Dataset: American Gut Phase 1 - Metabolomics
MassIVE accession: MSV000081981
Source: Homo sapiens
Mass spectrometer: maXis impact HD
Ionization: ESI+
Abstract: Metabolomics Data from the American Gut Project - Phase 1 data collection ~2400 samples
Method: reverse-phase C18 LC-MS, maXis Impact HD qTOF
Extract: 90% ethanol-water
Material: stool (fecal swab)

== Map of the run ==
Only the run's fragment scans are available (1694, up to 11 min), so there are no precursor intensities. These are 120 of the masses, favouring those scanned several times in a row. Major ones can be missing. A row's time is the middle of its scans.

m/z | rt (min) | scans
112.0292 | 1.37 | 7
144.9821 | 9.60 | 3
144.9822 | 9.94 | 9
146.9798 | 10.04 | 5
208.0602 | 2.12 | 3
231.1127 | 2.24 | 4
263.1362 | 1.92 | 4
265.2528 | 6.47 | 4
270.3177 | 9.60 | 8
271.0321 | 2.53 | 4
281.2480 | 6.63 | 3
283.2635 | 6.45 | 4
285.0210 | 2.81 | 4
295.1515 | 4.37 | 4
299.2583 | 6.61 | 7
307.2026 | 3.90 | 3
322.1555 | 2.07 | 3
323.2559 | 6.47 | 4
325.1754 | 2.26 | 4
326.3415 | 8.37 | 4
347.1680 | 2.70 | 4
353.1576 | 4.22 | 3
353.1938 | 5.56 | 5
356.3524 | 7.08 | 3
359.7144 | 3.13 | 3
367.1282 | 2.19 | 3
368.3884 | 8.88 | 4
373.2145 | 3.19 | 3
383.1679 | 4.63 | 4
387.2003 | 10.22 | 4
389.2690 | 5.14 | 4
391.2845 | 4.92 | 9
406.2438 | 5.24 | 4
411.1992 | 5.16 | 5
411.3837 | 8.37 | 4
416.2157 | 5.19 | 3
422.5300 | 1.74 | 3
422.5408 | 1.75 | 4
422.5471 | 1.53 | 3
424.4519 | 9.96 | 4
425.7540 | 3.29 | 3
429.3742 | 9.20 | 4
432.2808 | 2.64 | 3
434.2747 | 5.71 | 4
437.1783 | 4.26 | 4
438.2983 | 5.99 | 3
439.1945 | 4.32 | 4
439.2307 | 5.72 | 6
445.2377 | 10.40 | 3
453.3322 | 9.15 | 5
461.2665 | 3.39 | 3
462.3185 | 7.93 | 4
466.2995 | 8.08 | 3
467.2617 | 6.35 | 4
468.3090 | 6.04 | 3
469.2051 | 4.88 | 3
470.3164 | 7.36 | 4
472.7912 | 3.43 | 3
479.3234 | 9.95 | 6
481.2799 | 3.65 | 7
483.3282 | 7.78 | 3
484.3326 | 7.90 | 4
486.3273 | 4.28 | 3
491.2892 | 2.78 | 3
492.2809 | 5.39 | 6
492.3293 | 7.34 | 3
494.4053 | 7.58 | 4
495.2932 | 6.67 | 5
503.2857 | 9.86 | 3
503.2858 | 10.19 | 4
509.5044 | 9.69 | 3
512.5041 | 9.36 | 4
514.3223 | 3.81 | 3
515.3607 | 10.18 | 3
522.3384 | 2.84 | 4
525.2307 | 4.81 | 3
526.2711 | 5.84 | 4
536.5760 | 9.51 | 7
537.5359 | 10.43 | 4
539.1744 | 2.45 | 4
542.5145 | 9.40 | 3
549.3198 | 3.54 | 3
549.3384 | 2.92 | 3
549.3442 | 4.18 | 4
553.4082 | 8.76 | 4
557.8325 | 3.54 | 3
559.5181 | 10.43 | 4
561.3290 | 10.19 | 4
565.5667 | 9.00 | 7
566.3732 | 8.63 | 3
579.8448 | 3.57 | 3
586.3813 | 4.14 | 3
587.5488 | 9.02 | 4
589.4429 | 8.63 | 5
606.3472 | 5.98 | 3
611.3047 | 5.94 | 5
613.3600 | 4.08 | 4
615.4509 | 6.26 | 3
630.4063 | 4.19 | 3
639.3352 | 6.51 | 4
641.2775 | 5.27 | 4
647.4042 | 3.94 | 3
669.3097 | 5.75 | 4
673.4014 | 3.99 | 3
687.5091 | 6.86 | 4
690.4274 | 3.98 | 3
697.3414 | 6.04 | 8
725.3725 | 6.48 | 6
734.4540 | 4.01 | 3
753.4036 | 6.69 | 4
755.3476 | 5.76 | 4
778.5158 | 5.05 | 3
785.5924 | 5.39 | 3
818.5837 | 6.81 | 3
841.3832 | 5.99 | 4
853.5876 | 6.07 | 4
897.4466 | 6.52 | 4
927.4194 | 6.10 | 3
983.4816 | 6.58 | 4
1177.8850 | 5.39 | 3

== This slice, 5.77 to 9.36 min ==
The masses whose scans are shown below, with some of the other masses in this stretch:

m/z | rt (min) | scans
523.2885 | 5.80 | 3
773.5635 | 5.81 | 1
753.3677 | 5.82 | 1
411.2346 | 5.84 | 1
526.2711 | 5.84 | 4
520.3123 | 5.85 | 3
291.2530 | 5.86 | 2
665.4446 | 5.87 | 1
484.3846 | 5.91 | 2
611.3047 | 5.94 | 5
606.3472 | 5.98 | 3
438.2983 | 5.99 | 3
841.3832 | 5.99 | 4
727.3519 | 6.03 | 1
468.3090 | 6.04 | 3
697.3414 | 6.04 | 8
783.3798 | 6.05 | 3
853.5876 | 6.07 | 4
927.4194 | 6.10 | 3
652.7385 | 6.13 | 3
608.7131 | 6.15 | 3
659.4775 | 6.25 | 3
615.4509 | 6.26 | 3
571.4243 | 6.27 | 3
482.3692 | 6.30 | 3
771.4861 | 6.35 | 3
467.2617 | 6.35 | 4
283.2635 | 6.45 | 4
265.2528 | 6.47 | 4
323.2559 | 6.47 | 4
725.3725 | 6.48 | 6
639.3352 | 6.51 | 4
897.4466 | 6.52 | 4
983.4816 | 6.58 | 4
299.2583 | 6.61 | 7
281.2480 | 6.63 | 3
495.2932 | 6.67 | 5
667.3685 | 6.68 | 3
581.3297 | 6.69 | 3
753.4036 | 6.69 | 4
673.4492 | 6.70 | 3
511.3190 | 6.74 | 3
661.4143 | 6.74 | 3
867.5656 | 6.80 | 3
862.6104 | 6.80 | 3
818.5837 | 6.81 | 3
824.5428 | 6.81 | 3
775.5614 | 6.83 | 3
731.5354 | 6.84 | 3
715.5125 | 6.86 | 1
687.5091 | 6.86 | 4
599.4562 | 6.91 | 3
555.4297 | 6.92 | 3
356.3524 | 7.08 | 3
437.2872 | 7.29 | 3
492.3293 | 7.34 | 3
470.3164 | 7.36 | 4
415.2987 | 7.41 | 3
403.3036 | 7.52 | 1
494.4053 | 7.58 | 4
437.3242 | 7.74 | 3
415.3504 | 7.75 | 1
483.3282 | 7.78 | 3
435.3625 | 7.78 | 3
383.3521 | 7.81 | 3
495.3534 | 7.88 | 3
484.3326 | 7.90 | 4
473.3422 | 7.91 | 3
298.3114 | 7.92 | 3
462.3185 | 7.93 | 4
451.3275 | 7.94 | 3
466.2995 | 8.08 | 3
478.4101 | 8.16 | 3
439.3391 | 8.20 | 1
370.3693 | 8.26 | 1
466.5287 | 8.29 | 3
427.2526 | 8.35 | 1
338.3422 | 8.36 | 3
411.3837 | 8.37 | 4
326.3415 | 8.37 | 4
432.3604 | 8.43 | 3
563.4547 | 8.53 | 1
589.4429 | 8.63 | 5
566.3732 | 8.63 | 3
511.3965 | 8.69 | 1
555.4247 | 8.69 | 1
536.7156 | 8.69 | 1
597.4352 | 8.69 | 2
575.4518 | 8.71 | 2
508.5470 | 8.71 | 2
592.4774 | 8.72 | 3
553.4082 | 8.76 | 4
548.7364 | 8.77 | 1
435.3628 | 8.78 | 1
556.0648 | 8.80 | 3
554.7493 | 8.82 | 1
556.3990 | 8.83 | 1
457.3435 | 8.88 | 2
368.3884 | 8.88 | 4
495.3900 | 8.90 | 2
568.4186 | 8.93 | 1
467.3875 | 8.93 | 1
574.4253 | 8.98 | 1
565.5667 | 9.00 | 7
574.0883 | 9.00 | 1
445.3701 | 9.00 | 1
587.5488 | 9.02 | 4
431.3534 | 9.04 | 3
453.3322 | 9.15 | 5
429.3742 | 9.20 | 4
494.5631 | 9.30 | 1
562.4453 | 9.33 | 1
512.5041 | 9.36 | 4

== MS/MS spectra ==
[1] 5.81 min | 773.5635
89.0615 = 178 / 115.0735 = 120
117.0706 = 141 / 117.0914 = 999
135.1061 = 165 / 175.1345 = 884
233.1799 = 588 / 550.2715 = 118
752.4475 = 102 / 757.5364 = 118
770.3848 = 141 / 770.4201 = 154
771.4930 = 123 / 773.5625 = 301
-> Tentative composition C39H81O14+. This scan alone may not settle the call.

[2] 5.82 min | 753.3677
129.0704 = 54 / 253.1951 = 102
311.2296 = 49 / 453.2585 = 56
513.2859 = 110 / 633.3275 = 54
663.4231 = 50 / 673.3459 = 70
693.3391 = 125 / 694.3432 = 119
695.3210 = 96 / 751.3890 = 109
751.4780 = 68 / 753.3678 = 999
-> Tentative composition C36H58NaO15+. This scan alone may not settle the call.

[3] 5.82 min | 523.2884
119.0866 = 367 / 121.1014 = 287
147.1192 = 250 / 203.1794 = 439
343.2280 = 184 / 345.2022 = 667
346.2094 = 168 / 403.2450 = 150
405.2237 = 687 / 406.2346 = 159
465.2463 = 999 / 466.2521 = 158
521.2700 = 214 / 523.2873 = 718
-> Ion C26H44NaO9+, likely [M+Na]+ of C26H44O9; structure open. Estimated probability 0.84.
Peaks:
- 523.2873 = precursor
- 406.2346 = C23H34O6+•
- 405.2237 = C21H34NaO6+
- 346.2094 = C19H31NaO4+•
- 345.2022 = C19H30NaO4+
- 203.1794 = C15H23+
- 121.1014 = C9H13+

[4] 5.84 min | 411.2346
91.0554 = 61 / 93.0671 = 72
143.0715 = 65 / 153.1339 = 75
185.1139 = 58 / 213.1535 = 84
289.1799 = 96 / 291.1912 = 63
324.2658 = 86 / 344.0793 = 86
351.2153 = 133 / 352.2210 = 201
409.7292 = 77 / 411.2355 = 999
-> Tentative composition C20H36NaO7+.

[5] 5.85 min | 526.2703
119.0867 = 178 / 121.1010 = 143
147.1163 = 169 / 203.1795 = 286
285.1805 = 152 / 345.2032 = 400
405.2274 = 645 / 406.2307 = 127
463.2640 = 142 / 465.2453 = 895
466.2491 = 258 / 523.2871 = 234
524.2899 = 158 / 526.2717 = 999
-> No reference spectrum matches. No formula scored well. Fragments with one fitting formula: 147.1163 C11H15+, 121.1010 C9H13+.

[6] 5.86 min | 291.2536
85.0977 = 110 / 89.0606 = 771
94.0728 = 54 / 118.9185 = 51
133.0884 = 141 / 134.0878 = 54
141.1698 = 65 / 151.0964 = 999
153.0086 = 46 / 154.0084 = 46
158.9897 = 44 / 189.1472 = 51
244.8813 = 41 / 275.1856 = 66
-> Ion formula C16H35O4+; adduct and structure open. This scan alone may not settle the call.

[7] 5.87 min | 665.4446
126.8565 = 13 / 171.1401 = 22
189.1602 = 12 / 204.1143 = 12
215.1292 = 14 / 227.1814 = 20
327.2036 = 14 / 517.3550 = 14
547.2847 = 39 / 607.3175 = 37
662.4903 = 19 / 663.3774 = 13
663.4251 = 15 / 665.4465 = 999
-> Tentative composition C32H66NaO12+. Another ion of the same compound would help confirm this.

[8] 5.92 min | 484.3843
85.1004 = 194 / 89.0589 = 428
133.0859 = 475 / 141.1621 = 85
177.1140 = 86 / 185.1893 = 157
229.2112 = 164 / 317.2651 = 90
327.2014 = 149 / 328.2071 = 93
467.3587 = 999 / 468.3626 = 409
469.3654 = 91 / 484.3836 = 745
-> [M+NH4]+ of C24H50O8; a weak lead is CCCCCCCCCCOCCOCCOCCOCCOCCOCCOCCO or something close to it. Estimated probability 0.55. Likely class: Organooxygen compounds.
Peaks:
- 484.3836 = precursor
- 467.3587 = C24H51O8+ (loss of NH3)
- 327.2014 = C14H31O8+
- 185.1893 = C12H25O+
- 133.0859 = C6H13O3+
- 89.0589 = C4H9O2+
- 85.1004 = C6H13+

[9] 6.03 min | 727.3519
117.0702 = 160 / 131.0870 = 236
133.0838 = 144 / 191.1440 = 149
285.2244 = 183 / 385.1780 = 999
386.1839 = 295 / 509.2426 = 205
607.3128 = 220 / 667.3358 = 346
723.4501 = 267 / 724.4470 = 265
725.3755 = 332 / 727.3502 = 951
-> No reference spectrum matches. No formula scored well. Fragments with one fitting formula: 117.0702 C9H9+.

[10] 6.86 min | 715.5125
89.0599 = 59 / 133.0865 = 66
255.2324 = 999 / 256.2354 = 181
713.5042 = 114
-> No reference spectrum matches. No formula scored well. Fragments with one fitting formula: 133.0865 C6H13O3+, 89.0599 C4H9O2+.

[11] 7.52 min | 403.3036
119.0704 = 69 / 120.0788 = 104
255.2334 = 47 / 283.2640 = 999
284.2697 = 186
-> Likely 2-[2-(2-hexadecanoyloxyethoxy)ethoxy]acetic acid, CCCCCCCCCCCCCCCC(=O)OCCOCCOCC(=O)O or a close isomer (C22H42O6, [M+H]+). Estimated probability 0.70.
Peaks:
- 283.2640 = C18H35O2+
- 119.0704 = C5H11O3+

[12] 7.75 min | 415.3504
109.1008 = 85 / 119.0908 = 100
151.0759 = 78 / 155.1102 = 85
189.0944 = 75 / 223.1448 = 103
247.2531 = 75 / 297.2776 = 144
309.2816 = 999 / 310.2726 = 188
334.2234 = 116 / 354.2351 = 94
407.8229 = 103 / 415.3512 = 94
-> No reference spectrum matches. No formula scored well. Fragments with one fitting formula: 151.0759 C9H11O2+, 109.1008 C8H13+.

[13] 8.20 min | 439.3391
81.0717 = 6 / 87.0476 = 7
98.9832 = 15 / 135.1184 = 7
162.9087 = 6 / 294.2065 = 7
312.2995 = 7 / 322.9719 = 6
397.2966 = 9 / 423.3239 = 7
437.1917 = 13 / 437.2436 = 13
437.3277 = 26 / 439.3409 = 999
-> Tentative composition C24H48NaO5+. Another ion of the same compound would help confirm this.

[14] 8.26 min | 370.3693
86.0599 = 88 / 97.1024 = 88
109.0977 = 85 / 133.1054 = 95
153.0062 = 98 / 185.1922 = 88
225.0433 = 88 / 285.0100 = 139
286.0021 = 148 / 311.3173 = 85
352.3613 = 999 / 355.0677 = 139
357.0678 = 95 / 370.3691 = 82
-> Ion formula C23H48NO2+; adduct and structure open. This scan alone may not settle the call.

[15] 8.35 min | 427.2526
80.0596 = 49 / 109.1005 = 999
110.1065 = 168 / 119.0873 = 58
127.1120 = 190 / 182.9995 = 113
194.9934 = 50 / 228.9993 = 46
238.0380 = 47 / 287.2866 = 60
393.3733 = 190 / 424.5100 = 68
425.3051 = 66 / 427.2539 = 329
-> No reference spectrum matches. No formula scored well. Fragments with one fitting formula: 127.1120 C8H15O+, 109.1005 C8H13+.

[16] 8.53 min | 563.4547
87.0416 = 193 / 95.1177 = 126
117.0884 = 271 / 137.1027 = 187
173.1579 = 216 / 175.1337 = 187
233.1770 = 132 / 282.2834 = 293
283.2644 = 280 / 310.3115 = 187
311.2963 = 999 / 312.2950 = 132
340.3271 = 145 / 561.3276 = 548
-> Tentative composition C31H63O8+. This scan alone may not settle the call. Some main peaks are unassigned, so the spectrum may be mixed.

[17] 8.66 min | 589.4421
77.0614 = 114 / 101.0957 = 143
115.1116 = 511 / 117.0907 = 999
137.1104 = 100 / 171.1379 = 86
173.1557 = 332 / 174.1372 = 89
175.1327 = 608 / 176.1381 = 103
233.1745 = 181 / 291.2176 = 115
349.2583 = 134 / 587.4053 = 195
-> Tentative composition C36H61O6+. This scan alone may not settle the call. Estimated probability 0.70.
Peaks:
- 349.2583 = C18H37O6+
- 291.2176 = C15H31O5+
- 233.1745 = C12H25O4+
- 175.1327 = C9H19O3+
- 171.1379 = C10H19O2+
- 117.0907 = C6H13O2+
- 115.1116 = C7H15O+
- 101.0957 = C6H13O+

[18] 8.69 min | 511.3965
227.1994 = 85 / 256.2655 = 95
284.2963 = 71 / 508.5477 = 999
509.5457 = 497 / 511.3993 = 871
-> Tentative composition C28H56NaO6+. This scan alone may not settle the call. Some main peaks are unassigned, so the spectrum may be mixed.

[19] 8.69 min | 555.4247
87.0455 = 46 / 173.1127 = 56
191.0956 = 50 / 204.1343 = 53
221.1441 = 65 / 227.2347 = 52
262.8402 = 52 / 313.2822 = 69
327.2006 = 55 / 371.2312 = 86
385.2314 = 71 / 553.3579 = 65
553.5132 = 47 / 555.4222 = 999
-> Ion formula C30H60NaO7+; adduct and structure open. This scan alone may not settle the call.

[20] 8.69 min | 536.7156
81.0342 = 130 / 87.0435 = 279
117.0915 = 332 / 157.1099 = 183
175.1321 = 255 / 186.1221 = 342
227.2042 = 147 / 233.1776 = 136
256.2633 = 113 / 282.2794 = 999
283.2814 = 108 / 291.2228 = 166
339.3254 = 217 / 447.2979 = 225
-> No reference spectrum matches. No formula scored well. Fragments with one fitting formula: 117.0915 C6H13O2+, 87.0435 C4H7O2+, 81.0342 C5H5O+.

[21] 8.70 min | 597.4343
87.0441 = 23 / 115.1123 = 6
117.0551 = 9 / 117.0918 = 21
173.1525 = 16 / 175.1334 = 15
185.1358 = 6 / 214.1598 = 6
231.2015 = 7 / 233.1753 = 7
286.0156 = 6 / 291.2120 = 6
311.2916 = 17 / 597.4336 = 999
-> Tentative composition C32H62NaO8+. Another ion of the same compound would help confirm this. Estimated probability 0.77.
Peaks:
- 597.4336 = precursor
- 233.1753 = C12H25O4+
- 175.1334 = C9H19O3+
- 173.1525 = C10H21O2+
- 117.0918 = C6H13O2+
- 117.0551 = C5H9O3+
- 115.1123 = C7H15O+
- 87.0441 = C4H7O2+

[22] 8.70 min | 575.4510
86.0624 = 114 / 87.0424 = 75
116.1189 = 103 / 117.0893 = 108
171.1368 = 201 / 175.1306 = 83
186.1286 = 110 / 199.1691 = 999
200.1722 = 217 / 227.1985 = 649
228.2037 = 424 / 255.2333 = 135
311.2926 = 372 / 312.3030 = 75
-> Tentative composition C32H63O8+. This scan alone may not settle the call.

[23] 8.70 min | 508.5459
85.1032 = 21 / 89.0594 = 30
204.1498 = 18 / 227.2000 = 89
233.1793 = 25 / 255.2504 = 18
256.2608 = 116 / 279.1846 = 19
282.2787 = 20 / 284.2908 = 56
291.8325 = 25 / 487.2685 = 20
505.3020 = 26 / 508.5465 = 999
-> Tentative composition C34H70NO+. This scan alone may not settle the call.

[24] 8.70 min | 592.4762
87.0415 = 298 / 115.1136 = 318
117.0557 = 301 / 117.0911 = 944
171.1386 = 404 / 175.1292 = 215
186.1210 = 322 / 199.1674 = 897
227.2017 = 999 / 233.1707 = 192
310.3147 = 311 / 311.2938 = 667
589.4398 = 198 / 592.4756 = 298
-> Tentative composition C32H66NO8+. This scan alone may not settle the call.

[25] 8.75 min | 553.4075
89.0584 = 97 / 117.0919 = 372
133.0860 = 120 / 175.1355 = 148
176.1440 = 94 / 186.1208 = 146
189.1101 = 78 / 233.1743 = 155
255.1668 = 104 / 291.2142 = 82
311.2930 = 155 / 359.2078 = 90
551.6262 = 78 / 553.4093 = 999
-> Tentative composition C30H58NaO7+. This scan alone may not settle the call.

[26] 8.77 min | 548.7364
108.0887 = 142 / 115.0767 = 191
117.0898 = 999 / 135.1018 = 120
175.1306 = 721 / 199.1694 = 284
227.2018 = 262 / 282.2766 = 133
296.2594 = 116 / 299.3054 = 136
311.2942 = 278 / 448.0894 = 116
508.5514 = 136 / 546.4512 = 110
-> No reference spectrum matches. No formula scored well. Fragments with one fitting formula: 135.1018 C6H15O3+.

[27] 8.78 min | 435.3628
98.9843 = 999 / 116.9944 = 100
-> Tentatively Tris(2-ethylhexyl)phosphate, CCCCC(CC)COP(=O)(OCC(CC)CCCC)OCC(CC)CCCC (C24H51O4P, [M+H]+). Estimated probability 0.68. Likely class: Organic phosphoric acids and derivatives.
Peaks:
- 98.9843 = H4O4P+
Possible structures for C24H51O4P [M+H]+ (probability):
- Tris(2-ethylhexyl)phosphate, CCCCC(CC)COP(=O)(OCC(CC)CCCC)OCC(CC)CCCC, p=0.68
- dodecyl dihexyl phosphate, CCCCCCCCCCCCOP(=O)(OCCCCCC)OCCCCCC, p=0.05
- none of these, p=0.27

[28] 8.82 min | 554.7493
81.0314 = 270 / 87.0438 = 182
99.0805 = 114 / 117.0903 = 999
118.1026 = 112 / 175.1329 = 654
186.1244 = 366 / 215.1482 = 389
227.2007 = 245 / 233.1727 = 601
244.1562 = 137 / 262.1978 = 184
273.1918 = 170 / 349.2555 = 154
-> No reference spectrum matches. No formula scored well. Fragments with one fitting formula: 99.0805 C6H11O+, 87.0438 C4H7O2+.

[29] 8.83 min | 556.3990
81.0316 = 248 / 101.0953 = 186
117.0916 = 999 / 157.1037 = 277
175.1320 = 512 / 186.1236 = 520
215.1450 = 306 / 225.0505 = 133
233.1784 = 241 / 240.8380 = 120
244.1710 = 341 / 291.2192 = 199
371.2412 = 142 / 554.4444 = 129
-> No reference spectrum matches. No formula scored well. Fragments with one fitting formula: 117.0916 C6H13O2+.

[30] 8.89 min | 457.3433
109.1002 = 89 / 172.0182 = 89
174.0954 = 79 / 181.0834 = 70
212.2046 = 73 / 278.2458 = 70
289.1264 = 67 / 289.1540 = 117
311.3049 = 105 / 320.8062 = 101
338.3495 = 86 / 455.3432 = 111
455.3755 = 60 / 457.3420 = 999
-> Tentative composition C28H45N2O3+. This scan alone may not settle the call.

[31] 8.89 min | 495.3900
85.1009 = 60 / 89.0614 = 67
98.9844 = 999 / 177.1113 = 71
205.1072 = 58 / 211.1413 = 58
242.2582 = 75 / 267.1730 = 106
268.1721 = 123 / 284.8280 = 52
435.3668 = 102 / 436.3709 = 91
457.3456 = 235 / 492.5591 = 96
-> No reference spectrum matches. No formula scored well. Neutral losses: C2H4O2 to 435.3668. Fragments with one fitting formula: 85.1009 C6H13+.

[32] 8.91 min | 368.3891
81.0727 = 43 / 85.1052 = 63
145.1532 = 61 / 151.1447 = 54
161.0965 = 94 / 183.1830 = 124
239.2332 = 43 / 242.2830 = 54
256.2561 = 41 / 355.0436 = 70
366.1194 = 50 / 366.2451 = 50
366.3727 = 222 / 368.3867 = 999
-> Tentative composition C24H50NO+.

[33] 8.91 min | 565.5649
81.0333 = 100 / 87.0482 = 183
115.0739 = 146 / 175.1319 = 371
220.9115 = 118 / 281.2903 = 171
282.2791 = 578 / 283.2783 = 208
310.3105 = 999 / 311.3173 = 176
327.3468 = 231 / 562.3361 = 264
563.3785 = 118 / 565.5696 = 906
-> Ion C36H73N2O2+, likely [M+H]+ of C36H72N2O2; structure open. This scan alone may not settle the call. Estimated probability 0.72.
Peaks:
- 565.5696 = precursor
- 310.3105 = C20H40NO+
- 282.2791 = C18H36NO+
- 81.0333 = C5H5O+
Possible structures for C36H72N2O2 [M+H]+ (probability):
- N-[2-(hexadecanoylamino)ethyl]octadecanamide, CCCCCCCCCCCCCCCCCC(=O)NCCNC(=O)CCCCCCCCCCCCCCC, p=0.23
- none of these, p=0.77

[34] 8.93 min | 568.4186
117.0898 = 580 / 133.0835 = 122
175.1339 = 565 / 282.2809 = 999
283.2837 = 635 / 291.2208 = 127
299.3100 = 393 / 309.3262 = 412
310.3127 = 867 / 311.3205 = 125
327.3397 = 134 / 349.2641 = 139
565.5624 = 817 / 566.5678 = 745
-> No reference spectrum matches. No formula scored well.

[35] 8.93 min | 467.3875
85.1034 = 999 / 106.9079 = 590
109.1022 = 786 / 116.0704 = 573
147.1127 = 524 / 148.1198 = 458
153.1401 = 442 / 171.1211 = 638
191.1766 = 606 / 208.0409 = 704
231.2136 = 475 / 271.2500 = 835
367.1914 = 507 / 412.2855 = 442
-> Tentative composition C32H51O2+. This scan alone may not settle the call.

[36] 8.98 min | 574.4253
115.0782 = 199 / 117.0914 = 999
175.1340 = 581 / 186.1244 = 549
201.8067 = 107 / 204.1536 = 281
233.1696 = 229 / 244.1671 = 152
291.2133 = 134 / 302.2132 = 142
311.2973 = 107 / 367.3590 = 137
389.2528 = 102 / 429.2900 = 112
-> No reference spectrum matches. No formula scored well. Fragments with one fitting formula: 117.0914 C6H13O2+.

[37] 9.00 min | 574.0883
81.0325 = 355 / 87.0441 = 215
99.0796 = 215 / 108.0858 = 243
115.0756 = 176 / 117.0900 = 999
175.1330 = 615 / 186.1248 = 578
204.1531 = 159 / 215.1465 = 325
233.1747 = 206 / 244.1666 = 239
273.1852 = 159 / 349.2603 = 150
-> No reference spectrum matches. No formula scored well. Fragments with one fitting formula: 115.0756 C6H11O2+, 87.0441 C4H7O2+.

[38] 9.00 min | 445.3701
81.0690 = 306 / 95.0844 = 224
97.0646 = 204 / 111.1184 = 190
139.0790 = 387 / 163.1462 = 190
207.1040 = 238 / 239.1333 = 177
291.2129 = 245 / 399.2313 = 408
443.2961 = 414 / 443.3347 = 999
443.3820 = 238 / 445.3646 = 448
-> Tentative composition C29H49O3+. This scan alone may not settle the call.

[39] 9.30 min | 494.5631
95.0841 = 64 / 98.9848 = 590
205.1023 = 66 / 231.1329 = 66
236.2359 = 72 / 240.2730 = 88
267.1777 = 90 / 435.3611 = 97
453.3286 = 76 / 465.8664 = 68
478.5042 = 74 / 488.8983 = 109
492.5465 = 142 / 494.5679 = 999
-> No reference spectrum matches. No formula scored well.

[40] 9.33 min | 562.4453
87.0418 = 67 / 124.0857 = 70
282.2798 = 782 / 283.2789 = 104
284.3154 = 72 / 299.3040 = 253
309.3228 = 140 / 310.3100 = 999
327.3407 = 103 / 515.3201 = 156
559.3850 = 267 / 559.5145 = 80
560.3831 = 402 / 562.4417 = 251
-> Tentative composition C32H61NNaO5+. Another ion of the same compound would help confirm this. Estimated probability 0.70.
Peaks:
- 562.4417 = precursor
- 310.3100 = C20H40NO+
- 282.2798 = C18H36NO+

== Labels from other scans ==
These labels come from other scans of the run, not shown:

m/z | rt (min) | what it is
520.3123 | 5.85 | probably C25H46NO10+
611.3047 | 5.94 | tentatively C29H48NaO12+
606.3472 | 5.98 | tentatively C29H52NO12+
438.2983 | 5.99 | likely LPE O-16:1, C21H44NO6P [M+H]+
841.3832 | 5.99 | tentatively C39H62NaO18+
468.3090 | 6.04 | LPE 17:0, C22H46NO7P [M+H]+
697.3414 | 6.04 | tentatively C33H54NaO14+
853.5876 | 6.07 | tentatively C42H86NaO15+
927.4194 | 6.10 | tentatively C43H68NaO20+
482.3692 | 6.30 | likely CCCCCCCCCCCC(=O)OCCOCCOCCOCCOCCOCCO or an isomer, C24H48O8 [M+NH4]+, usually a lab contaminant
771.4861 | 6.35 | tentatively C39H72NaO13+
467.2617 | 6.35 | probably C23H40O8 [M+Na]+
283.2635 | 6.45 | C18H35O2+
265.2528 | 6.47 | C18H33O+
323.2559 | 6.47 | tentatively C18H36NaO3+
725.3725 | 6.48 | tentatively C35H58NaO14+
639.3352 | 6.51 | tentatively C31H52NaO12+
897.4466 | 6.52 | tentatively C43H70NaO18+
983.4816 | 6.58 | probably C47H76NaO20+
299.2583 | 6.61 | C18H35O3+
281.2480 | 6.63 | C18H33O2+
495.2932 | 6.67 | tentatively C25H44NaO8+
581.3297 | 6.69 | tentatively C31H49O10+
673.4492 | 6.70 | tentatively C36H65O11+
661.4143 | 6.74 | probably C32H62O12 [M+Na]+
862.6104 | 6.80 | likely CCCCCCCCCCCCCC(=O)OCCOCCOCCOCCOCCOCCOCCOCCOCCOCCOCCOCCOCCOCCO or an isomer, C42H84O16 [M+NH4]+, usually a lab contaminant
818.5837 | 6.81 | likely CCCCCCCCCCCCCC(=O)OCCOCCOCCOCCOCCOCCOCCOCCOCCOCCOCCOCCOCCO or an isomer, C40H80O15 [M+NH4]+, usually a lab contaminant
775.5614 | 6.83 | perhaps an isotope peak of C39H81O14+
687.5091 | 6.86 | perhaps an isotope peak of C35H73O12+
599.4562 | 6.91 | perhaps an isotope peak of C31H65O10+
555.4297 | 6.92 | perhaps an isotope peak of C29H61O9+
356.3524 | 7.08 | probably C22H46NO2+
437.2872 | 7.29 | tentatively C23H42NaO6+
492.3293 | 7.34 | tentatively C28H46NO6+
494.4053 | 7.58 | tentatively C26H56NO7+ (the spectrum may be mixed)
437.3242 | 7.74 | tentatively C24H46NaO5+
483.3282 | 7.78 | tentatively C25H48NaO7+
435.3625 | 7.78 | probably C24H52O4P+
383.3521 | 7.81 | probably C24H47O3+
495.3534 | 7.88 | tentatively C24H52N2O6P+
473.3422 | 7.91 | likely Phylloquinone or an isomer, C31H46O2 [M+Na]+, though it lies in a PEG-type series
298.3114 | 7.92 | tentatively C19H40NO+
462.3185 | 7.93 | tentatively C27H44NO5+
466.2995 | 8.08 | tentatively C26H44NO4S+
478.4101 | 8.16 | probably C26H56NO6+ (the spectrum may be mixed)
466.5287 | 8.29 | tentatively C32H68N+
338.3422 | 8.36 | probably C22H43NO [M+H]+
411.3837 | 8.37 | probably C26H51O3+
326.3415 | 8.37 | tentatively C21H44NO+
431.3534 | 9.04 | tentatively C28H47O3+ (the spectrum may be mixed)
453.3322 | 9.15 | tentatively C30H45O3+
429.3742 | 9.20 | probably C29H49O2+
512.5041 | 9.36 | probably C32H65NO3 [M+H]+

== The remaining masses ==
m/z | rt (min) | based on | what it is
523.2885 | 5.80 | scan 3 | probably C26H44O9 [M+Na]+
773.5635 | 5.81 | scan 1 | tentatively C39H81O14+
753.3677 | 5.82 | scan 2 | tentatively C36H58NaO15+
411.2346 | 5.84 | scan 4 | tentatively C20H36NaO7+
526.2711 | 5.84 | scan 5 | unknown
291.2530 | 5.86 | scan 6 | probably C16H35O4+
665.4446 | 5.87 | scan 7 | tentatively C32H66NaO12+
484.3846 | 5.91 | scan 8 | tentatively CCCCCCCCCCOCCOCCOCCOCCOCCOCCOCCO or an isomer, C24H50O8 [M+NH4]+, usually a lab contaminant
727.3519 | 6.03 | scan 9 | unknown
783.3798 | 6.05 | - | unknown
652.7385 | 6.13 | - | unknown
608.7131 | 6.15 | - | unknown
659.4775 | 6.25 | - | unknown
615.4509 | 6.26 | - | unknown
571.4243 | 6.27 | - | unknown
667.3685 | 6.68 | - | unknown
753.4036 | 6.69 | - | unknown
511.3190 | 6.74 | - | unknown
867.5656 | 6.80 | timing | probably [M+Na]+ of the molecule that gives 862.6104 (C42H84O16), usually a lab contaminant
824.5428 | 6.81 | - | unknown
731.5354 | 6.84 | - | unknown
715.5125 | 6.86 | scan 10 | unknown
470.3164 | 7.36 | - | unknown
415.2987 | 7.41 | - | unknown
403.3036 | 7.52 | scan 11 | likely 2-[2-(2-hexadecanoyloxyethoxy)ethoxy]acetic acid or an isomer, C22H42O6 [M+H]+, usually a lab contaminant
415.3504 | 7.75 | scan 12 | unknown
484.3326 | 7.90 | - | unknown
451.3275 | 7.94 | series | probably a PEG-type polymer or detergent, in a series 44.026 Da apart in neutral mass
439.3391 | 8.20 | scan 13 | tentatively C24H48NaO5+
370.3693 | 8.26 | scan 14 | probably C23H48NO2+
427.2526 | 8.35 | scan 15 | unknown
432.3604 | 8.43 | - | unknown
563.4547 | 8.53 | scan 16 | tentatively C31H63O8+ (the spectrum may be mixed)
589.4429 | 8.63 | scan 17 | tentatively C36H61O6+
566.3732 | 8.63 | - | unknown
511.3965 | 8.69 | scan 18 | tentatively C28H56NaO6+ (the spectrum may be mixed)
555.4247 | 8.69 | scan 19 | probably C30H60NaO7+
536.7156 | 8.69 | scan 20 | unknown
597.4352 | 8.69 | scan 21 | tentatively C32H62NaO8+
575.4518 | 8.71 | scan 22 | tentatively C32H63O8+
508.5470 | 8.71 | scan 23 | tentatively C34H70NO+
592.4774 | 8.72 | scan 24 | tentatively C32H66NO8+
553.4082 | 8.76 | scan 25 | tentatively C30H58NaO7+
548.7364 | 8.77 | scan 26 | unknown
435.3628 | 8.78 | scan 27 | tentatively Tris(2-ethylhexyl)phosphate, C24H51O4P [M+H]+, usually a lab contaminant
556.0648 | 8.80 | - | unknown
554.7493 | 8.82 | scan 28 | unknown
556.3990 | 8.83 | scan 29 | unknown
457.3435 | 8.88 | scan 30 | tentatively C28H45N2O3+
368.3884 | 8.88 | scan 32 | tentatively C24H50NO+
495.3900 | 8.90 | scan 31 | unknown
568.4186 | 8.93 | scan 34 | unknown
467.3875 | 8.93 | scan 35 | tentatively C32H51O2+
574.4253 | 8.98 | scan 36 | unknown
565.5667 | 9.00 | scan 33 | probably C36H72N2O2 [M+H]+
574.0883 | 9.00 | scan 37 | unknown
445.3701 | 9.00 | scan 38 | tentatively C29H49O3+
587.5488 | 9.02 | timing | probably [M+Na]+ of the molecule that gives 565.5667 (C36H72N2O2)
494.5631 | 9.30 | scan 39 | unknown
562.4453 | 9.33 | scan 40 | tentatively C32H61NNaO5+

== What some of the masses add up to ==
- At 6.80 min, 2 masses probably come from one molecule, likely CCCCCCCCCCCCCC(=O)OCCOCCOCCOCCOCCOCCOCCOCCOCCOCCOCCOCCOCCOCCO or an isomer (C42H84O16), usually a lab contaminant: 862.6104 [M+NH4]+ and 867.5656 [M+Na]+.
- At 9.00 min, 2 masses probably come from one molecule, C36H72N2O2: 565.5667 [M+H]+ and 587.5488 [M+Na]+.